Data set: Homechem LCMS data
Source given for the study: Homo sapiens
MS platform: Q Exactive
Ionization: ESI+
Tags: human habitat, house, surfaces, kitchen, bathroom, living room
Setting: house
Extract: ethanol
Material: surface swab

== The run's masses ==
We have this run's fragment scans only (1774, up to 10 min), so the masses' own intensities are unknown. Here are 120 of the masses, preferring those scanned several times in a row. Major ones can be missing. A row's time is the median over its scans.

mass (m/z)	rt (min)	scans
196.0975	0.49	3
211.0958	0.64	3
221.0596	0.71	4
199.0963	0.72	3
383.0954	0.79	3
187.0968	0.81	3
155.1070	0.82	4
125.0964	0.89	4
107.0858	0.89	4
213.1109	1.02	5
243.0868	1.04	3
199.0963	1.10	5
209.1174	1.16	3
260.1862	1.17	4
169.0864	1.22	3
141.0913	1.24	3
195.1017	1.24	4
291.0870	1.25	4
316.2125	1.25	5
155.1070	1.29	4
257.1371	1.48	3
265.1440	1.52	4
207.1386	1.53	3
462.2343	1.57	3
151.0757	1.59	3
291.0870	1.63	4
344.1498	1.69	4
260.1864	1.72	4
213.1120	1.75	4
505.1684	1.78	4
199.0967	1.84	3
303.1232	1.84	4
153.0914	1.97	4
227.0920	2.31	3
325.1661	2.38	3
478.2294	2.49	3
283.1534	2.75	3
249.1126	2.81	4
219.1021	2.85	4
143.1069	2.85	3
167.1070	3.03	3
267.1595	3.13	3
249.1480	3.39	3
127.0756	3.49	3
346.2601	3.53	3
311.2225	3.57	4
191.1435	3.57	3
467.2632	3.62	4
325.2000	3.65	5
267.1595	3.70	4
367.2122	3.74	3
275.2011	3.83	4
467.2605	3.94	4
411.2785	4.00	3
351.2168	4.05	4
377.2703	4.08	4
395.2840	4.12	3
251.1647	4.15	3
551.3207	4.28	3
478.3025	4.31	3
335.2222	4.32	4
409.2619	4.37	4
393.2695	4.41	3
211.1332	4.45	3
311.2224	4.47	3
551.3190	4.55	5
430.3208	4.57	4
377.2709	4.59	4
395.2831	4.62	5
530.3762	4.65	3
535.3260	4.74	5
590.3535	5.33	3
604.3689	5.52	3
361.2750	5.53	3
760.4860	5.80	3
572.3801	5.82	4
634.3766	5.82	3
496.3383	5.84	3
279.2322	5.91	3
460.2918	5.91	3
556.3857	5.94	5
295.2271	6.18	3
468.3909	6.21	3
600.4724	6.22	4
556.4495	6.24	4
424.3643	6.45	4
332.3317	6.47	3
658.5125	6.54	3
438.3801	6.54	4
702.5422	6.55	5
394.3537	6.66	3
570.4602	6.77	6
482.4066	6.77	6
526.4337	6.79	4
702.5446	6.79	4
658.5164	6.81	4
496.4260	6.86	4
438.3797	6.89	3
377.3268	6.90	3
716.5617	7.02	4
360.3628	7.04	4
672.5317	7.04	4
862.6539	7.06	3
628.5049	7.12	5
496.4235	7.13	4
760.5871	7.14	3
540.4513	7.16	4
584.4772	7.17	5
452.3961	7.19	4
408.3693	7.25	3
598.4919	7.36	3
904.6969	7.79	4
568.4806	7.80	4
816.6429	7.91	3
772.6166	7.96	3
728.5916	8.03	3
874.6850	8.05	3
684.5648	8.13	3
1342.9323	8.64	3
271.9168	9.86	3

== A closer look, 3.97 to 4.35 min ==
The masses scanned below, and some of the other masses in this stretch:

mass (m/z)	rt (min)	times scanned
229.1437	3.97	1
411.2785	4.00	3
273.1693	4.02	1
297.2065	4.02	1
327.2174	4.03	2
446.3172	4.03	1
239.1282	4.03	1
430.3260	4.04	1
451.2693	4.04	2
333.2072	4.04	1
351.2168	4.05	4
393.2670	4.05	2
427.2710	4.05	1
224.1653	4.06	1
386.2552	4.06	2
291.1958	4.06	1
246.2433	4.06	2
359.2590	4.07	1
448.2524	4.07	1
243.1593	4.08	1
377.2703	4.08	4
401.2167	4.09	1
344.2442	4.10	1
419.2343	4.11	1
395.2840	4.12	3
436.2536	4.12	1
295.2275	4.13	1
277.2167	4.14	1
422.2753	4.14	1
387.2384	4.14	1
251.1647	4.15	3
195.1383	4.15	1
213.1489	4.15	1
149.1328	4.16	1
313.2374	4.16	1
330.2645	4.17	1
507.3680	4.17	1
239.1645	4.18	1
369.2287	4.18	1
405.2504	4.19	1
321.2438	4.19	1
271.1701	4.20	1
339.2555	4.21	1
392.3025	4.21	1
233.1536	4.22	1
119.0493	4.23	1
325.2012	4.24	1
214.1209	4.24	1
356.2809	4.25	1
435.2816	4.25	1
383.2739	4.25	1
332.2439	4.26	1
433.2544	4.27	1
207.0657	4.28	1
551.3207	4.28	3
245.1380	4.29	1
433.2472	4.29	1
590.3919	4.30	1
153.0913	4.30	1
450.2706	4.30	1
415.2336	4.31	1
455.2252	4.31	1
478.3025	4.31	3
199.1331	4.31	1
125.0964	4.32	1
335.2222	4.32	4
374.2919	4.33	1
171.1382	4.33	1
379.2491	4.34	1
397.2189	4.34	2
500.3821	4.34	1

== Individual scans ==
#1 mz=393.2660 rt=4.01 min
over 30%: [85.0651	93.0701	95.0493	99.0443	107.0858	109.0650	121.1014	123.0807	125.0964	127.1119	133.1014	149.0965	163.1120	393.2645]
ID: Best ion formula, uncertain: C23H37O5+. Estimated probability 0.79.
Assigned peaks: 393.2645 C23H37O5+ (precursor); 163.1120 C11H15O+; 149.0965 C10H13O+; 133.1014 C10H13+; 127.1119 C8H15O+; 121.1014 C9H13+; 109.0650 C7H9O+; 107.0858 C8H11+; 99.0443 C5H7O2+; 95.0493 C6H7O+; 93.0701 C7H9+; 85.0651 C5H9O+

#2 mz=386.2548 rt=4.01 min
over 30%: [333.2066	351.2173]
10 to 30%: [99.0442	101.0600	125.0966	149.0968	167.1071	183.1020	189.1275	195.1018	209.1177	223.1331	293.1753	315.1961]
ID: Best ion formula, uncertain: C20H36NO6+. Estimated probability 0.85.
Assigned peaks: 351.2173 C20H31O5+ (H2O + NH3 lost); 333.2066 C20H29O4+ (2 H2O + NH3 lost); 315.1961 C20H27O3+; 293.1753 C17H25O4+; 223.1331 C13H19O3+ (C7H17NO3 lost); 209.1177 C12H17O3+ (C8H19NO3 lost); 195.1018 C11H15O3+ (C9H21NO3 lost); 189.1275 C13H17O+; 183.1020 C10H15O3+; 167.1071 C10H15O2+; 149.0968 C10H13O+; 101.0600 C5H9O2+; 99.0442 C5H7O2+

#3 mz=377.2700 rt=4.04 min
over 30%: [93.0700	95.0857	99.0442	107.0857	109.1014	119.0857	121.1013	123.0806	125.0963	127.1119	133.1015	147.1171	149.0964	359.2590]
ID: Best ion formula, uncertain: C23H37O4+. Another ion of the same compound would help confirm this. Estimated probability 0.88.
Assigned peaks: 359.2590 C23H35O3+ (H2O lost); 149.0964 C10H13O+; 147.1171 C11H15+; 133.1015 C10H13+; 127.1119 C8H15O+; 121.1013 C9H13+; 119.0857 C9H11+; 109.1014 C8H13+; 107.0857 C8H11+; 99.0442 C5H7O2+; 95.0857 C7H11+; 93.0700 C7H9+

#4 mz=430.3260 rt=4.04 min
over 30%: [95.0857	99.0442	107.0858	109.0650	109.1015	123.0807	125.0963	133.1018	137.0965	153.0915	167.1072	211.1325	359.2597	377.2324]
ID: Low-mass fragments fit 167.1072 C10H15O2+, 153.0915 C9H13O2+, 137.0965 C9H13O+, 133.1018 C10H13+, 109.1015 C8H13+, 109.0650 C7H9O+, 107.0858 C8H11+, 99.0442 C5H7O2+, 95.0857 C7H11+.

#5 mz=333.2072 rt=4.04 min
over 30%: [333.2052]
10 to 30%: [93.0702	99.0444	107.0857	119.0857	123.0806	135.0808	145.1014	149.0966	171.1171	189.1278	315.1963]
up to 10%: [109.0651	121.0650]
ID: Composition C20H29O4+; not identified further. Estimated probability 1.00.
Assigned peaks: 333.2052 C20H29O4+ (precursor); 315.1963 C20H27O3+ (H2O lost); 189.1278 C13H17O+ (C7H12O3 lost); 171.1171 C13H15+ (C7H14O4 lost); 149.0966 C10H13O+ (C10H16O3 lost); 145.1014 C11H13+ (C9H16O4 lost); 121.0650 C8H9O+; 119.0857 C9H11+; 109.0651 C7H9O+; 107.0857 C8H11+; 99.0444 C5H7O2+; 93.0702 C7H9+

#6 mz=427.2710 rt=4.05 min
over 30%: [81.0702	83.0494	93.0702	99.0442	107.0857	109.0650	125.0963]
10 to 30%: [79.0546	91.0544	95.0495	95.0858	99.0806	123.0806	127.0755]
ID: Best formula C23H38O7 as [M+H]+; not identified further.
Assigned peaks: 127.0755 C7H11O2+; 109.0650 C7H9O+; 107.0857 C8H11+; 99.0806 C6H11O+; 99.0442 C5H7O2+; 95.0858 C7H11+; 95.0495 C6H7O+; 93.0702 C7H9+; 91.0544 C7H7+; 83.0494 C5H7O+; 81.0702 C6H9+; 79.0546 C6H7+

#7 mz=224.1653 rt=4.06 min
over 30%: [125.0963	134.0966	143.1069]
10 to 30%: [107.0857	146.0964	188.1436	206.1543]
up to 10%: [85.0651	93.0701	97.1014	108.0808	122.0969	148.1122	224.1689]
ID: Composition C13H22NO2+; not identified further. Estimated probability 1.00.
Assigned peaks: 206.1543 C13H20NO+ (H2O lost); 188.1436 C13H18N+ (2 H2O lost); 146.0964 C10H12N+; 143.1069 C8H15O2+ (C5H7N lost); 134.0966 C9H12N+ (C4H10O2 lost); 122.0969 C8H12N+ (C5H10O2 lost); 108.0808 C7H10N+ (C6H12O2 lost); 107.0857 C8H11+ (C5H11NO2 lost); 97.1014 C7H13+ (C6H9NO2 lost); 93.0701 C7H9+ (C6H13NO2 lost); 85.0651 C5H9O+ (C8H13NO lost)

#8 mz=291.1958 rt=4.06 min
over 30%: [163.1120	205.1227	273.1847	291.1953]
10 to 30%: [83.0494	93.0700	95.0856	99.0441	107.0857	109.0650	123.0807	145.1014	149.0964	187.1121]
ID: Level 3: related to the [M+H]+ ion of 1,7,7-Trimethyl-1,2,3,3a,5a,6,7,8-Octahydrocyclopenta[c]pentalene-4-Carboxylic Acid, CC1CCC2C(C(=O)O)=CC3CC(C)(C)CC132, with +C3H4O (+56.0262 Da). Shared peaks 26, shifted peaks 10. That gives C18H26O3 ([M+H]+). Treat the relationship as a lead only.
Assigned peaks: 291.1953 C18H27O3+ (precursor); 273.1847 C18H25O2+ (H2O lost); 205.1227 C13H17O2+ (C5H10O lost); 187.1121 C13H15O+ (C5H12O2 lost); 163.1120 C11H15O+ (C7H12O2 lost); 149.0964 C10H13O+ (C8H14O2 lost); 145.1014 C11H13+ (C7H14O3 lost); 107.0857 C8H11+ (C10H16O3 lost); 99.0441 C5H7O2+ (C13H20O lost); 95.0856 C7H11+ (C11H16O3 lost); 93.0700 C7H9+ (C11H18O3 lost)

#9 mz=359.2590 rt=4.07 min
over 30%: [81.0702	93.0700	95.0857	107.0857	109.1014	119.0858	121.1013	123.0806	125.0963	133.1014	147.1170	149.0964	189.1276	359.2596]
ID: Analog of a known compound (CC(C(=O)O)C1CCC2(C)C3C(=O)C=C4C(CCC(=O)C4(C)C)C3(C)CCC12C); mass difference -42.0106, -C2H2O. (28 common, 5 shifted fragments) Ion C23H35O3+, neutral C23H34O3. The scaffold is a hypothesis.
Assigned peaks: 359.2596 C23H35O3+ (precursor); 189.1276 C13H17O+ (C10H18O2 lost); 149.0964 C10H13O+; 147.1170 C11H15+; 133.1014 C10H13+; 121.1013 C9H13+; 119.0858 C9H11+; 109.1014 C8H13+; 107.0857 C8H11+; 95.0857 C7H11+; 93.0700 C7H9+; 81.0702 C6H9+

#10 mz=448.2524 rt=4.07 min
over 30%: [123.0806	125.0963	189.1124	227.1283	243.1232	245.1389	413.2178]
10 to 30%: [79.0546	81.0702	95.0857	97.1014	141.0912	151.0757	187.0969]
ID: Best ion formula, uncertain: C21H38NO9+.
Assigned peaks: 413.2178 C21H33O8+ (H2O + NH3 lost); 245.1389 C12H21O5+; 243.1232 C12H19O5+; 227.1283 C12H19O4+; 189.1124 C9H17O4+; 187.0969 C9H15O4+; 151.0757 C9H11O2+; 141.0912 C8H13O2+; 97.1014 C7H13+; 95.0857 C7H11+; 81.0702 C6H9+; 79.0546 C6H7+

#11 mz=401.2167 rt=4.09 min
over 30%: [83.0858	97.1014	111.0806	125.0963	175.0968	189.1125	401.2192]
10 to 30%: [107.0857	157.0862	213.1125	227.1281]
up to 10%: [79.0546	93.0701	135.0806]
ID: Best ion formula, uncertain: C20H33O8+. Estimated probability 0.70.
Assigned peaks: 401.2192 C20H33O8+ (precursor); 227.1281 C12H19O4+ (C8H14O4 lost); 213.1125 C11H17O4+ (C9H16O4 lost); 189.1125 C9H17O4+; 175.0968 C8H15O4+; 157.0862 C8H13O3+; 111.0806 C7H11O+; 107.0857 C8H11+; 97.1014 C7H13+; 93.0701 C7H9+; 83.0858 C6H11+; 79.0546 C6H7+

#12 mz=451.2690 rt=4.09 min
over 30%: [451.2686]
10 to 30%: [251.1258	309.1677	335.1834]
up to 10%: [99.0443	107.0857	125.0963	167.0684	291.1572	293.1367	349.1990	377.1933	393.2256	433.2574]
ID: Best ion formula, uncertain: C23H40NaO7+. This spectrum alone may not be enough to confirm it. Estimated probability 0.57.
Assigned peaks: 451.2686 C23H40NaO7+ (precursor); 433.2574 C23H38NaO6+ (H2O lost); 393.2256 C20H34NaO6+ (C3H6O lost); 377.1933 C19H30NaO6+ (C4H10O lost); 349.1990 C18H30NaO5+ (C5H10O2 lost); 335.1834 C17H28NaO5+ (C6H12O2 lost); 309.1677 C15H26NaO5+ (C8H14O2 lost); 293.1367 C14H22NaO5+ (C9H18O2 lost); 291.1572 C15H24NaO4+ (C8H16O3 lost); 251.1258 C12H20NaO4+; 167.0684 C7H12NaO3+; 107.0857 C8H11+; 99.0443 C5H7O2+

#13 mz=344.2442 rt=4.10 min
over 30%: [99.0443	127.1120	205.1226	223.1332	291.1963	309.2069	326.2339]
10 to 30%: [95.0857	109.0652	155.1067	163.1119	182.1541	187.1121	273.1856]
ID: Best ion formula, uncertain: C18H34NO5+. Estimated probability 0.56.
Assigned peaks: 326.2339 C18H32NO4+ (H2O lost); 309.2069 C18H29O4+ (H2O + NH3 lost); 291.1963 C18H27O3+ (2 H2O + NH3 lost); 273.1856 C18H25O2+; 187.1121 C13H15O+; 182.1541 C11H20NO+ (C7H14O4 lost); 163.1119 C11H15O+; 155.1067 C9H15O2+ (C9H19NO3 lost); 127.1120 C8H15O+; 109.0652 C7H9O+; 99.0443 C5H7O2+; 95.0857 C7H11+

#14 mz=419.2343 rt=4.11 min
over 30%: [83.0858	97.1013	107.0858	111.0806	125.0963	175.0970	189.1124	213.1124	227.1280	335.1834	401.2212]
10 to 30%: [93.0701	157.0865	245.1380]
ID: Low-mass fragments fit 157.0865 C8H13O3+, 111.0806 C7H11O+, 107.0858 C8H11+, 97.1013 C7H13+, 93.0701 C7H9+, 83.0858 C6H11+.

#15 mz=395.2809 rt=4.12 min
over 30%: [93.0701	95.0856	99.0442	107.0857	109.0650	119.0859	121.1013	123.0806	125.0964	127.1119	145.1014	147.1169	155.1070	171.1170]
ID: C23H39O5+; most likely C23H38O5 as [M+H]+. No structure assigned. Estimated probability 0.87.
Assigned peaks: 171.1170 C13H15+; 155.1070 C9H15O2+; 147.1169 C11H15+; 145.1014 C11H13+; 127.1119 C8H15O+; 121.1013 C9H13+; 119.0859 C9H11+; 109.0650 C7H9O+; 107.0857 C8H11+; 99.0442 C5H7O2+; 95.0856 C7H11+; 93.0701 C7H9+

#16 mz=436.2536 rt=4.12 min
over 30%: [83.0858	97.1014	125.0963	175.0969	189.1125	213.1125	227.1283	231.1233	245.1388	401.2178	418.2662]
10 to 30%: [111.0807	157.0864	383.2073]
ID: Best ion formula, uncertain: C20H38NO9+.
Assigned peaks: 401.2178 C20H33O8+ (H2O + NH3 lost); 383.2073 C20H31O7+ (2 H2O + NH3 lost); 245.1388 C12H21O5+ (C8H17NO4 lost); 231.1233 C11H19O5+; 227.1283 C12H19O4+; 213.1125 C11H17O4+; 189.1125 C9H17O4+; 175.0969 C8H15O4+; 157.0864 C8H13O3+; 111.0807 C7H11O+; 97.1014 C7H13+; 83.0858 C6H11+

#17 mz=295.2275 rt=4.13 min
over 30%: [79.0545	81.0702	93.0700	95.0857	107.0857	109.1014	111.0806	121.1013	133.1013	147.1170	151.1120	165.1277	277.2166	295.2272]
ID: Composition C18H31O3+; not identified further. Estimated probability 1.00.
Assigned peaks: 295.2272 C18H31O3+ (precursor); 277.2166 C18H29O2+ (H2O lost); 165.1277 C11H17O+ (C7H14O2 lost); 151.1120 C10H15O+ (C8H16O2 lost); 147.1170 C11H15+ (C7H16O3 lost); 133.1013 C10H13+ (C8H18O3 lost); 121.1013 C9H13+ (C9H18O3 lost); 111.0806 C7H11O+ (C11H20O2 lost); 109.1014 C8H13+ (C10H18O3 lost); 107.0857 C8H11+ (C10H20O3 lost); 95.0857 C7H11+; 93.0700 C7H9+; 81.0702 C6H9+; 79.0545 C6H7+

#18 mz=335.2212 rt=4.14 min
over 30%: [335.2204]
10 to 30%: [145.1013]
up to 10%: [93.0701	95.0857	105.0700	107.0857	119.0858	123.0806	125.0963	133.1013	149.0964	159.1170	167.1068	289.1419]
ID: Best ion formula, uncertain: C20H31O4+. This scan alone may not settle the call. Estimated probability 0.89.
Assigned peaks: 335.2204 C20H31O4+ (precursor); 167.1068 C10H15O2+ (C10H16O2 lost); 159.1170 C12H15+ (C8H16O4 lost); 149.0964 C10H13O+ (C10H18O3 lost); 145.1013 C11H13+ (C9H18O4 lost); 133.1013 C10H13+; 119.0858 C9H11+; 107.0857 C8H11+; 105.0700 C8H9+; 95.0857 C7H11+; 93.0701 C7H9+

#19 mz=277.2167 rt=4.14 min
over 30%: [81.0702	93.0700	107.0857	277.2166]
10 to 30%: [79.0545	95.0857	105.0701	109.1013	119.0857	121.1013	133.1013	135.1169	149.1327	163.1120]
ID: Composition C18H29O2+; not identified further. Estimated probability 1.00.
Assigned peaks: 277.2166 C18H29O2+ (precursor); 163.1120 C11H15O+ (C7H14O lost); 149.1327 C11H17+ (C7H12O2 lost); 135.1169 C10H15+ (C8H14O2 lost); 133.1013 C10H13+ (C8H16O2 lost); 121.1013 C9H13+ (C9H16O2 lost); 119.0857 C9H11+ (C9H18O2 lost); 109.1013 C8H13+ (C10H16O2 lost); 107.0857 C8H11+ (C10H18O2 lost); 105.0701 C8H9+ (C10H20O2 lost); 95.0857 C7H11+ (C11H18O2 lost); 93.0700 C7H9+ (C11H20O2 lost); 81.0702 C6H9+ (C12H20O2 lost); 79.0545 C6H7+ (C12H22O2 lost)

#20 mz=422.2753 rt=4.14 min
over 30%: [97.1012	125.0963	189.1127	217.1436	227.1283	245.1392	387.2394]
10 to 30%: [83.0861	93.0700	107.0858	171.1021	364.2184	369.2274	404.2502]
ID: Tentative formulas, best first: C20H40NO8+ 0.79. Assuming C20H40NO8+: assigned product ions: 387.2394 C20H35O7+, 369.2274 C20H33O6+, 245.1392 C12H21O5+, 227.1283 C12H19O4+, 217.1436 C11H21O4+, 189.1127 C9H17O4+, 171.1021 C9H15O3+, 107.0858 C8H11+, 97.1012 C7H13+, 93.0700 C7H9+, 83.0861 C6H11+.

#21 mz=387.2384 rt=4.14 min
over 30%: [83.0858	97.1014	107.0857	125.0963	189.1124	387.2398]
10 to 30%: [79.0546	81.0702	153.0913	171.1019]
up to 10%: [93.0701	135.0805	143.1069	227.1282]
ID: Composition C20H35O7+; not identified further. Estimated probability 1.00.
Assigned peaks: 387.2398 C20H35O7+ (precursor); 227.1282 C12H19O4+ (C8H16O3 lost); 189.1124 C9H17O4+ (C11H18O3 lost); 171.1019 C9H15O3+; 153.0913 C9H13O2+; 143.1069 C8H15O2+; 107.0857 C8H11+; 97.1014 C7H13+; 93.0701 C7H9+; 83.0858 C6H11+; 81.0702 C6H9+; 79.0546 C6H7+

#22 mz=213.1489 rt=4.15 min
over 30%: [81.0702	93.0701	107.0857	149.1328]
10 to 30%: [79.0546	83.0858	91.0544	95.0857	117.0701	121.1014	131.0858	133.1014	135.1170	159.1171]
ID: Composition C12H21O3+; not identified further. Estimated probability 1.00.
Assigned peaks: 159.1171 C12H15+ (3 H2O lost); 149.1328 C11H17+ (CH2O2 + H2O lost); 135.1170 C10H15+ (C2H6O3 lost); 133.1014 C10H13+; 131.0858 C10H11+; 121.1014 C9H13+ (C3H8O3 lost); 117.0701 C9H9+; 107.0857 C8H11+ (C4H10O3 lost); 95.0857 C7H11+ (C5H10O3 lost); 93.0701 C7H9+ (C5H12O3 lost); 91.0544 C7H7+; 83.0858 C6H11+ (C6H10O3 lost); 81.0702 C6H9+ (C6H12O3 lost); 79.0546 C6H7+ (C6H14O3 lost)

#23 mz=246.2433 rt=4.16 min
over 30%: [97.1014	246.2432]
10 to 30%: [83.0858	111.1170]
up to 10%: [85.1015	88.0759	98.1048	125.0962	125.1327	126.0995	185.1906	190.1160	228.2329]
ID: Composition C14H32NO2+; not identified further. Estimated probability 1.00.
Assigned peaks: 246.2432 C14H32NO2+ (precursor); 228.2329 C14H30NO+ (H2O lost); 185.1906 C12H25O+ (C2H7NO lost); 125.1327 C9H17+; 111.1170 C8H15+; 97.1014 C7H13+; 88.0759 C4H10NO+ (C10H22O lost); 85.1015 C6H13+ (C8H19NO2 lost); 83.0858 C6H11+

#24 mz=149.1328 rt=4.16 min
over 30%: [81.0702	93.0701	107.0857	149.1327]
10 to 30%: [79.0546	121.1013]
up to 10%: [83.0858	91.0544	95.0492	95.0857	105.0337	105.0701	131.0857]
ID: Composition C11H17+; not identified further. Estimated probability 1.00.
Assigned peaks: 149.1327 C11H17+ (precursor); 121.1013 C9H13+ (C2H4 lost); 107.0857 C8H11+ (C3H6 lost); 105.0701 C8H9+ (C3H8 lost); 95.0857 C7H11+ (C4H6 lost); 93.0701 C7H9+ (C4H8 lost); 91.0544 C7H7+ (C4H10 lost); 83.0858 C6H11+ (C5H6 lost); 81.0702 C6H9+ (C5H8 lost); 79.0546 C6H7+ (C5H10 lost)

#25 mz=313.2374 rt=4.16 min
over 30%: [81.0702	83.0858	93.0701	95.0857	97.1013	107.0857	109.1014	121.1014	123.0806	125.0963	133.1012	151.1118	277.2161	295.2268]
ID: C18H33O4+; most likely C18H32O4 as [M+H]+. No structure assigned. Estimated probability 0.80.
Assigned peaks: 295.2268 C18H31O3+ (H2O lost); 277.2161 C18H29O2+ (2 H2O lost); 151.1118 C10H15O+ (C8H18O3 lost); 133.1012 C10H13+; 121.1014 C9H13+ (C9H20O4 lost); 109.1014 C8H13+; 107.0857 C8H11+; 97.1013 C7H13+; 95.0857 C7H11+; 93.0701 C7H9+; 83.0858 C6H11+; 81.0702 C6H9+

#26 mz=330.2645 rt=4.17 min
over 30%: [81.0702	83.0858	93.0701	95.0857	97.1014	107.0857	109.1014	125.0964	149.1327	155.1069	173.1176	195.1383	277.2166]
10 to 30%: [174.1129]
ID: Appears at about the same time as scan 25, and the two masses fit one molecule, C18H32O4, as [M+H]+ there and [M+NH4]+ here. So this ion is probably C18H36NO4+.
Assigned peaks: 277.2166 C18H29O2+ (2 H2O + NH3 lost); 174.1129 C8H16NO3+ (C10H20O lost); 173.1176 C9H17O3+ (C9H19NO lost); 155.1069 C9H15O2+ (C9H21NO2 lost); 149.1327 C11H17+; 109.1014 C8H13+; 107.0857 C8H11+; 97.1014 C7H13+; 95.0857 C7H11+; 93.0701 C7H9+; 83.0858 C6H11+; 81.0702 C6H9+

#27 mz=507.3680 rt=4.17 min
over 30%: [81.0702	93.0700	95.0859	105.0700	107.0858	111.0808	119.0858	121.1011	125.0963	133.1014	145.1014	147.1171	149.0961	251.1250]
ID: C30H51O6+; most likely C30H50O6 as [M+H]+. No structure assigned. Estimated probability 0.81.
Assigned peaks: 149.0961 C10H13O+; 147.1171 C11H15+; 145.1014 C11H13+; 133.1014 C10H13+; 121.1011 C9H13+; 119.0858 C9H11+; 111.0808 C7H11O+; 107.0858 C8H11+; 105.0700 C8H9+; 95.0859 C7H11+; 93.0700 C7H9+; 81.0702 C6H9+

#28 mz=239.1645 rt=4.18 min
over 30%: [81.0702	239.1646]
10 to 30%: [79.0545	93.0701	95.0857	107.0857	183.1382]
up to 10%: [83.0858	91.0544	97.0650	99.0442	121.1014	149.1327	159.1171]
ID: Composition C14H23O3+; not identified further. Estimated probability 1.00.
Assigned peaks: 239.1646 C14H23O3+ (precursor); 183.1382 C11H19O2+ (C3H4O lost); 159.1171 C12H15+; 149.1327 C11H17+ (C3H6O3 lost); 121.1014 C9H13+ (C5H10O3 lost); 107.0857 C8H11+ (C6H12O3 lost); 99.0442 C5H7O2+ (C9H16O lost); 97.0650 C6H9O+ (C8H14O2 lost); 95.0857 C7H11+ (C7H12O3 lost); 93.0701 C7H9+ (C7H14O3 lost); 91.0544 C7H7+ (C7H16O3 lost); 83.0858 C6H11+ (C8H12O3 lost); 81.0702 C6H9+ (C8H14O3 lost); 79.0545 C6H7+ (C8H16O3 lost)

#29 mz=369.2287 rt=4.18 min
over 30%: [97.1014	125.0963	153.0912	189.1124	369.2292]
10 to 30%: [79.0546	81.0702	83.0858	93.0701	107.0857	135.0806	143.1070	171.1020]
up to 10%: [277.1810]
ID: Composition C20H33O6+; not identified further. Estimated probability 0.98.
Assigned peaks: 369.2292 C20H33O6+ (precursor); 277.1810 C17H25O3+ (C3H8O3 lost); 189.1124 C9H17O4+ (C11H16O2 lost); 171.1020 C9H15O3+ (C11H18O3 lost); 153.0912 C9H13O2+; 143.1070 C8H15O2+; 107.0857 C8H11+; 97.1014 C7H13+; 93.0701 C7H9+; 83.0858 C6H11+; 81.0702 C6H9+; 79.0546 C6H7+

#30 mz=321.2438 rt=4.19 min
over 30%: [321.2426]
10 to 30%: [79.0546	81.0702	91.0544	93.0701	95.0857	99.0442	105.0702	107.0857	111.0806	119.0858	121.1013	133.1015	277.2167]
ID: Composition C20H33O3+; not identified further. Estimated probability 1.00.
Assigned peaks: 321.2426 C20H33O3+ (precursor); 277.2167 C18H29O2+ (C2H4O lost); 133.1015 C10H13+ (C10H20O3 lost); 121.1013 C9H13+; 119.0858 C9H11+; 111.0806 C7H11O+; 107.0857 C8H11+; 105.0702 C8H9+; 99.0442 C5H7O2+; 95.0857 C7H11+; 93.0701 C7H9+; 91.0544 C7H7+; 81.0702 C6H9+; 79.0546 C6H7+

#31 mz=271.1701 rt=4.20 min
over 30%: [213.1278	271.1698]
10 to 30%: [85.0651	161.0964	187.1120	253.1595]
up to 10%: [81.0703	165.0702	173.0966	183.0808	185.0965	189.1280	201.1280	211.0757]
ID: Composition C18H23O2+; not identified further. Estimated probability 0.95.
Assigned peaks: 271.1698 C18H23O2+ (precursor); 253.1595 C18H21O+ (H2O lost); 213.1278 C15H17O+ (C3H6O lost); 201.1280 C14H17O+ (C4H6O lost); 189.1280 C13H17O+ (C5H6O lost); 187.1120 C13H15O+ (C5H8O lost); 185.0965 C13H13O+ (C5H10O lost); 183.0808 C13H11O+ (C5H12O lost); 173.0966 C12H13O+ (C6H10O lost); 161.0964 C11H13O+ (C7H10O lost); 85.0651 C5H9O+ (C13H14O lost); 81.0703 C6H9+ (C12H14O2 lost)

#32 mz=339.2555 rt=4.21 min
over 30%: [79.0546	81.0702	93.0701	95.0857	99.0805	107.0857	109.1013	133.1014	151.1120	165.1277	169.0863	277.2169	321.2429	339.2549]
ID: C20H35O4+; most likely C20H34O4 as [M+H]+. No structure assigned. Estimated probability 0.94.
Assigned peaks: 339.2549 C20H35O4+ (precursor); 321.2429 C20H33O3+ (H2O lost); 277.2169 C18H29O2+ (C2H6O2 lost); 169.0863 C9H13O3+ (C11H22O lost); 165.1277 C11H17O+ (C9H18O3 lost); 151.1120 C10H15O+ (C10H20O3 lost); 133.1014 C10H13+; 109.1013 C8H13+; 107.0857 C8H11+; 99.0805 C6H11O+; 95.0857 C7H11+; 93.0701 C7H9+; 81.0702 C6H9+; 79.0546 C6H7+

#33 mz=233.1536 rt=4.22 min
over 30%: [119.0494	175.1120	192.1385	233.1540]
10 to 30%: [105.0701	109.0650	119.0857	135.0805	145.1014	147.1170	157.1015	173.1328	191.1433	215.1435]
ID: Composition C15H21O2+; not identified further. Estimated probability 1.00.
Assigned peaks: 233.1540 C15H21O2+ (precursor); 215.1435 C15H19O+ (H2O lost); 191.1433 C13H19O+ (C2H2O lost); 175.1120 C12H15O+ (C3H6O lost); 173.1328 C13H17+ (C2H4O2 lost); 157.1015 C12H13+ (C3H8O2 lost); 147.1170 C11H15+ (C4H6O2 lost); 145.1014 C11H13+ (C4H8O2 lost); 119.0857 C9H11+ (C6H10O2 lost); 119.0494 C8H7O+ (C7H14O lost); 109.0650 C7H9O+ (C8H12O lost); 105.0701 C8H9+ (C7H12O2 lost)

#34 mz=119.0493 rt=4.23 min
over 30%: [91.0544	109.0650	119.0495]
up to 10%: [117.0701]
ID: Composition C8H7O+; not identified further. Estimated probability 1.00.
Assigned peaks: 119.0495 C8H7O+ (precursor); 91.0544 C7H7+ (CO lost)

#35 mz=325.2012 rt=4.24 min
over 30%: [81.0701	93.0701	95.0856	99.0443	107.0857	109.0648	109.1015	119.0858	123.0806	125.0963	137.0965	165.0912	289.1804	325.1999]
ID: Composition C18H29O5+; not identified further. Estimated probability 0.93.
Assigned peaks: 325.1999 C18H29O5+ (precursor); 289.1804 C18H25O3+ (2 H2O lost); 165.0912 C10H13O2+ (C8H16O3 lost); 137.0965 C9H13O+ (C9H16O4 lost); 119.0858 C9H11+; 109.1015 C8H13+; 109.0648 C7H9O+; 107.0857 C8H11+; 99.0443 C5H7O2+; 95.0856 C7H11+; 93.0701 C7H9+; 81.0701 C6H9+

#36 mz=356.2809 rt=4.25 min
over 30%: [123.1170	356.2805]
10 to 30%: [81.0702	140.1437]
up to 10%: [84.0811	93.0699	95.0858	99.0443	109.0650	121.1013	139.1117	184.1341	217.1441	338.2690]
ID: Composition C20H38NO4+; not identified further. Estimated probability 1.00. Class: Fatty Acyls.
Assigned peaks: 356.2805 C20H38NO4+ (precursor); 338.2690 C20H36NO3+ (H2O lost); 217.1441 C11H21O4+ (C9H17N lost); 184.1341 C10H18NO2+ (C10H20O2 lost); 140.1437 C9H18N+; 139.1117 C9H15O+; 123.1170 C9H15+; 121.1013 C9H13+; 109.0650 C7H9O+; 99.0443 C5H7O2+; 95.0858 C7H11+; 93.0699 C7H9+; 84.0811 C5H10N+; 81.0702 C6H9+

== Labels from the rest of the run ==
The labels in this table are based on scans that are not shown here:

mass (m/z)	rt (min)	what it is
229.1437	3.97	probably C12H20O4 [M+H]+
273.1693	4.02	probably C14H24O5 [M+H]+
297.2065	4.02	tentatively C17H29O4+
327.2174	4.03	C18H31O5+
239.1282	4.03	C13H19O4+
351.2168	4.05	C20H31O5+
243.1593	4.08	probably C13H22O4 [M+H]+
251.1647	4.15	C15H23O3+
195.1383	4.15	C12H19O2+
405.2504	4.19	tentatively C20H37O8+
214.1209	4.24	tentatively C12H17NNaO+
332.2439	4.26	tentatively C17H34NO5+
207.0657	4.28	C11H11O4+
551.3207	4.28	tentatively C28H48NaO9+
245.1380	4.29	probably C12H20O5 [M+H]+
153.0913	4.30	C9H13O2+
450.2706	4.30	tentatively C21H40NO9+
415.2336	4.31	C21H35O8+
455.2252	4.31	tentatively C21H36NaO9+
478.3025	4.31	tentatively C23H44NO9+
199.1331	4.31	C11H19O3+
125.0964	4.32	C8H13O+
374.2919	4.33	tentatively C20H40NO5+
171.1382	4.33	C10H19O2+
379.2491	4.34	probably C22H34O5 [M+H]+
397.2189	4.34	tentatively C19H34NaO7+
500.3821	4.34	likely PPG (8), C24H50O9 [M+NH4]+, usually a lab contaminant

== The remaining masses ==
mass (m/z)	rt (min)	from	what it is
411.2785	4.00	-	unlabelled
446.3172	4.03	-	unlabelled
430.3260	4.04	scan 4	unlabelled
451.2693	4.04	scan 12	tentatively C23H40NaO7+
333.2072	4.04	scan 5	C20H29O4+
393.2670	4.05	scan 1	tentatively C23H37O5+
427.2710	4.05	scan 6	probably C23H38O7 [M+H]+
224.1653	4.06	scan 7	C13H22NO2+
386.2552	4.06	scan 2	tentatively C20H36NO6+
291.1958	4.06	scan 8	probably C18H26O3 [M+H]+
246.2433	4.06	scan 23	C14H32NO2+
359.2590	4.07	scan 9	C23H35O3+
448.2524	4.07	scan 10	tentatively C21H38NO9+
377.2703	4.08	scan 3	tentatively C23H37O4+
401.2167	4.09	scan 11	tentatively C20H33O8+
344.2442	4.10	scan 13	tentatively C18H34NO5+
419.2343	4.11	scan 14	unlabelled
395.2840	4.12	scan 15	probably C23H38O5 [M+H]+
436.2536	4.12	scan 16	tentatively C20H38NO9+
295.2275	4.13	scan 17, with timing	probably [M+H-H2O]+ of the molecule that gives 313.2374 (C18H32O4)
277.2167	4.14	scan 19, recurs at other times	C18H29O2+ (perhaps background, or a peak's tail)
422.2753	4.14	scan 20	unlabelled
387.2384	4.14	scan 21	C20H35O7+
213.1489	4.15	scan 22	C12H21O3+
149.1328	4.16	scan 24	C11H17+
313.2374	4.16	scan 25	probably C18H32O4 [M+H]+
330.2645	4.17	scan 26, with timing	probably [M+NH4]+ of the molecule that gives 313.2374 (C18H32O4)
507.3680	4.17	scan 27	probably C30H50O6 [M+H]+
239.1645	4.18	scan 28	C14H23O3+
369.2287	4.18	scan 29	C20H33O6+
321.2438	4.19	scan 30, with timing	probably [M+H-H2O]+ of the molecule that gives 339.2555 (C20H34O4)
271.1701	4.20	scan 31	C18H23O2+
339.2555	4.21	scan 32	probably C20H34O4 [M+H]+
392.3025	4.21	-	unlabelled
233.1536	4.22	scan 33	C15H21O2+
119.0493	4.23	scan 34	C8H7O+
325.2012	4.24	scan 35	C18H29O5+
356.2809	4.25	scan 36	C20H38NO4+
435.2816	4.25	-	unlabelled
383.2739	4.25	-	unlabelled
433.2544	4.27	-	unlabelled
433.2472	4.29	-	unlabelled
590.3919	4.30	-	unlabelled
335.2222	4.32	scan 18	tentatively C20H31O4+

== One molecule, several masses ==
- At 4.16 min, 3 masses probably come from one molecule, C18H32O4: 313.2374 [M+H]+, 330.2645 [M+NH4]+ and 295.2275 [M+H-H2O]+.
- At 4.21 min, 2 masses probably come from one molecule, C20H34O4: 339.2555 [M+H]+ and 321.2438 [M+H-H2O]+.